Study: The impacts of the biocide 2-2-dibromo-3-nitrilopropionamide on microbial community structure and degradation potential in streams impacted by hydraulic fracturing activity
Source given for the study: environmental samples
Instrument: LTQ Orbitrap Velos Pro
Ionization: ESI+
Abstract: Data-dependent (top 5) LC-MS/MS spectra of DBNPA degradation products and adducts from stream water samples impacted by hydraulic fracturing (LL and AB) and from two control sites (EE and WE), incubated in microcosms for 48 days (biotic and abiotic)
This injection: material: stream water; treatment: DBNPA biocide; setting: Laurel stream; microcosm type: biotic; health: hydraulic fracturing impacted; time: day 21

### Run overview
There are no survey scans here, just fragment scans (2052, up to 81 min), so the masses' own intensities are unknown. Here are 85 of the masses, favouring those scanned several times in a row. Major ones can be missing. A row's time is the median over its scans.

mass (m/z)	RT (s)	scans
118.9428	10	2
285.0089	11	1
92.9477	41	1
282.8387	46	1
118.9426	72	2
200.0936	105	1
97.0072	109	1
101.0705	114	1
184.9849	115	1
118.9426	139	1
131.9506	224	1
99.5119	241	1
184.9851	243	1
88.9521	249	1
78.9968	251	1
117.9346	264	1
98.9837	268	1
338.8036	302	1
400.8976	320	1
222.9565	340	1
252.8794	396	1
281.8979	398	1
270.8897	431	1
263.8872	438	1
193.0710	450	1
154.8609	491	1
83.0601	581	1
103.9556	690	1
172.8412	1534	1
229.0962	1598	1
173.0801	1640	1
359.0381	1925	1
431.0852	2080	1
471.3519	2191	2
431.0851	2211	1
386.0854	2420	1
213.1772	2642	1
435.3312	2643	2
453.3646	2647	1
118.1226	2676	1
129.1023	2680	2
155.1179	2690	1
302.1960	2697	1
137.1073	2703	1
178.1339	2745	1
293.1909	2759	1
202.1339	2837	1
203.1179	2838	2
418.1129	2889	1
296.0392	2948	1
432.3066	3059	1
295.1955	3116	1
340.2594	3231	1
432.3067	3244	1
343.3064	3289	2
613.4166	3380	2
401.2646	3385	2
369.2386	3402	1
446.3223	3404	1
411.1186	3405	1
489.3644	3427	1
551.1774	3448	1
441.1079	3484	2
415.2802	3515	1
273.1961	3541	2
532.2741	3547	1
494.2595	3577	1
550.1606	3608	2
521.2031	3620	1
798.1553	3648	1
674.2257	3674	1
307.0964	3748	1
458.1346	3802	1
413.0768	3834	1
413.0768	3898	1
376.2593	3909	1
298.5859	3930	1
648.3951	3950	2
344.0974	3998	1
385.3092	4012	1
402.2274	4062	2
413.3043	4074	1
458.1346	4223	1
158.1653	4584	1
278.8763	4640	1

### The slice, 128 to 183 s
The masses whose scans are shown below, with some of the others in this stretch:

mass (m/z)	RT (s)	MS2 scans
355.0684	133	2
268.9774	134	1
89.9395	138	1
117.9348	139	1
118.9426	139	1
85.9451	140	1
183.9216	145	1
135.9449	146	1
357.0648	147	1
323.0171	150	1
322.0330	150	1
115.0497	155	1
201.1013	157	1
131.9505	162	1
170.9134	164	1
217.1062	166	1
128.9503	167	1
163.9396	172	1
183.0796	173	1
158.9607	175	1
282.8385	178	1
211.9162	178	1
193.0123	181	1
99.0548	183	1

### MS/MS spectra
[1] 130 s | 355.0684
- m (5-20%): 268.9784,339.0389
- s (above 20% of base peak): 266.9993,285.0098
Likely siloxane background ion. Estimated probability 0.95.

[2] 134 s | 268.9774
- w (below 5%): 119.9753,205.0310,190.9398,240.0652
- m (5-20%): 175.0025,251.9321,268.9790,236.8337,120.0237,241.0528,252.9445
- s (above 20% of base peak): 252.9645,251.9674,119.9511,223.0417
Likely inorganic or metal-containing ion. Estimated probability 0.80.

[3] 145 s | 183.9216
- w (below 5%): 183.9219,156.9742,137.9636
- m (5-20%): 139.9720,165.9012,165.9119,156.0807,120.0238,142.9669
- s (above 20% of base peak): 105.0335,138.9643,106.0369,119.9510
Losses from the precursor: H2O to 165.9119.

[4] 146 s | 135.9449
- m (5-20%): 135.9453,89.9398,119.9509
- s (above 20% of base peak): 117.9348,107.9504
Likely inorganic or metal-containing ion. Estimated probability 0.80.

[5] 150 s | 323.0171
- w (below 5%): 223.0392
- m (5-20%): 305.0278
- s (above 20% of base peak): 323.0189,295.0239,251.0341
Losses from the precursor: CO to 295.0239. Formula candidates: C9H11N2O9S+, score 0.25; C11H8N4O6P+, score 0.10.

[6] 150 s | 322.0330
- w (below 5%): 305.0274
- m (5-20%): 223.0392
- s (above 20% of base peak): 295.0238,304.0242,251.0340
Losses from the precursor: H2O to 304.0242, HCN to 295.0238. Formula candidates: C9H12N3O8S+, score 0.62. If right, neutral C9H11N3O8S, [M+H]+. Assuming C9H12N3O8S+: fragments: 304.0242 C9H10N3O7S+, 295.0238 C8H11N2O8S+, 251.0340 C7H11N2O6S+, 223.0392 C6H11N2O5S+.

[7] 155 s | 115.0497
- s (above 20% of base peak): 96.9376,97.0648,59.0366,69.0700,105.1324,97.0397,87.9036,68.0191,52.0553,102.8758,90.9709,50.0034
C4H7N2O2+; most likely C4H6N2O2 as [M+H]+. No structure assigned. Much of the strong signal is not assigned to this ion.

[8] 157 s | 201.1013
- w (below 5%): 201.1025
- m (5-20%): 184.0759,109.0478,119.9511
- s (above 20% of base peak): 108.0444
C12H13N2O+; most likely C12H12N2O as [M+H]+. No structure assigned. Estimated probability 0.86. Class: Benzene and substituted derivatives.
Possible structures for C12H12N2O [M+H]+ (probability):
  4,4`-Oxydianiline, Nc1ccc(Oc2ccc(N)cc2)cc1, p=0.12
  something else, p=0.88
Annotated peaks:
  108.0444 = C6H6NO+
  184.0759 = C12H10NO+
  201.1025 = precursor

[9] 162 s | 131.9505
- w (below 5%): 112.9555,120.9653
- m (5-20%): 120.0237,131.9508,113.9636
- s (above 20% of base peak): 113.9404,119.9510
Likely inorganic or metal-containing ion. Estimated probability 0.80.

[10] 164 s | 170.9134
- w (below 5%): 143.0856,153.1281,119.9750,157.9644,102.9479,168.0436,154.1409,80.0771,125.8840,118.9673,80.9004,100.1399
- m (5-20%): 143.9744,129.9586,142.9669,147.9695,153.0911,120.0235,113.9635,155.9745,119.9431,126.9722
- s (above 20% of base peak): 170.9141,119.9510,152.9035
Likely inorganic or metal-containing ion. Estimated probability 0.80.

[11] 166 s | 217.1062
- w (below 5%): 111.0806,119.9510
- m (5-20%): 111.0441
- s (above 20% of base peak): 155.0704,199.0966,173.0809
Ion formula probably C10H17O5+. This spectrum alone may not be enough to confirm it. Estimated probability 0.75.
Possible structures (probability):
  bis(2-hydroxyethyl) hexanedioate, O=C(CCCCC(=O)OCCO)OCCO as [M+H-H2O]+, p=0.09
  Lactone G (AA-DEG), O=C1CCCCC(=O)OCCOCCO1 as [M+H]+, p=0.09
  6-[2-(2-hydroxyethoxy)ethoxy]-6-oxohexanoic acid, O=C(O)CCCCC(=O)OCCOCCO as [M+H-H2O]+, p=0.06
  something else, p=0.76
Annotated peaks:
  111.0441 = C6H7O2+
  111.0806 = C7H11O+
  155.0704 = C8H11O3+
  173.0809 = C8H13O4+
  199.0966 = C10H15O4+

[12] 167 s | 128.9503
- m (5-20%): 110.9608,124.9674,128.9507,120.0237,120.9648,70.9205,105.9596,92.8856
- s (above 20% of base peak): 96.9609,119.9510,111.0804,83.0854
C2H3Cl2O2+; most likely C2H2Cl2O2 as [M+H]+. No structure assigned. Much of the strong signal is not assigned to this ion.

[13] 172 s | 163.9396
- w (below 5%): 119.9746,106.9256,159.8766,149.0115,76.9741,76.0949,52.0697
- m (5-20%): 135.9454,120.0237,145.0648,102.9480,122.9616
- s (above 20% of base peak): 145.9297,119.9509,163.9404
Likely inorganic or metal-containing ion. Estimated probability 0.80.

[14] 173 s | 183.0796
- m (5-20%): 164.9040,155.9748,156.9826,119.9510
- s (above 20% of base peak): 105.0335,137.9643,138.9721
Tentatively Benzophenone, O=C(c1ccccc1)c1ccccc1 or a related isomer (C13H10O, [M+H]+).

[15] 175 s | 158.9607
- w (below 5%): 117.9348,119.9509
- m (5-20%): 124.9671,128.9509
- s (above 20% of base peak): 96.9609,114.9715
Likely inorganic or metal-containing ion. Estimated probability 0.80.

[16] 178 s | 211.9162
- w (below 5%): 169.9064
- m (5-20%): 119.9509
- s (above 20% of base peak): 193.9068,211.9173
Likely inorganic or metal-containing ion. Estimated probability 0.80.

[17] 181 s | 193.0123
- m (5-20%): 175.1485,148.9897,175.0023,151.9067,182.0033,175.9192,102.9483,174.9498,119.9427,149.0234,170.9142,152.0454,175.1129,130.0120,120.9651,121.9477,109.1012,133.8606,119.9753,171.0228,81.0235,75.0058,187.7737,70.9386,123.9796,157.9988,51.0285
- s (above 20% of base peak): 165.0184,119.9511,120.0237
Ion formula probably C9H5O5+. Much of the strong signal is not assigned to this ion.

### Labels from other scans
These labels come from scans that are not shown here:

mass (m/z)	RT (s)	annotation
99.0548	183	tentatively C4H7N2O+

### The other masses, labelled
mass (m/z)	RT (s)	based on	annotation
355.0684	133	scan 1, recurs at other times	probably a siloxane background ion (perhaps background, or a peak's tail)
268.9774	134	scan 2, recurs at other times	probably an inorganic or metal-containing ion (perhaps background, or a peak's tail)
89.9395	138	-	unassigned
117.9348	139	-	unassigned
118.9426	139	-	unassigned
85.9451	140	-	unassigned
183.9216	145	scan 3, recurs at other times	unassigned (perhaps background, or a peak's tail)
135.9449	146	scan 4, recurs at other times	probably an inorganic or metal-containing ion (perhaps background, or a peak's tail)
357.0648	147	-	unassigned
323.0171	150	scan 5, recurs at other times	unassigned (perhaps background, or a peak's tail)
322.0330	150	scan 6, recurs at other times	unassigned (perhaps background, or a peak's tail)
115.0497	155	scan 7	probably C4H6N2O2 [M+H]+ (the spectrum may be mixed)
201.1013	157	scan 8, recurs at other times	probably C12H12N2O [M+H]+ (perhaps background, or a peak's tail)
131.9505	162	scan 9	probably an inorganic or metal-containing ion
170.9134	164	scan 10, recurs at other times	probably an inorganic or metal-containing ion (perhaps background, or a peak's tail)
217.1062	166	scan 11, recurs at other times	tentatively C10H17O5+ (perhaps background, or a peak's tail)
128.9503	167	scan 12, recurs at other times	probably C2H2Cl2O2 [M+H]+ (the spectrum may be mixed) (perhaps background, or a peak's tail)
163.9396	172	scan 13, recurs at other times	probably an inorganic or metal-containing ion (perhaps background, or a peak's tail)
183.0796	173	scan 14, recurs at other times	tentatively Benzophenone or an isomer, C13H10O [M+H]+, usually a lab contaminant (perhaps background, or a peak's tail)
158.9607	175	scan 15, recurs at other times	probably an inorganic or metal-containing ion (perhaps background, or a peak's tail)
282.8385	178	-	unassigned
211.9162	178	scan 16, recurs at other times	probably an inorganic or metal-containing ion (perhaps background, or a peak's tail)
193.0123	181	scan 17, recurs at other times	tentatively C9H5O5+ (the spectrum may be mixed) (perhaps background, or a peak's tail)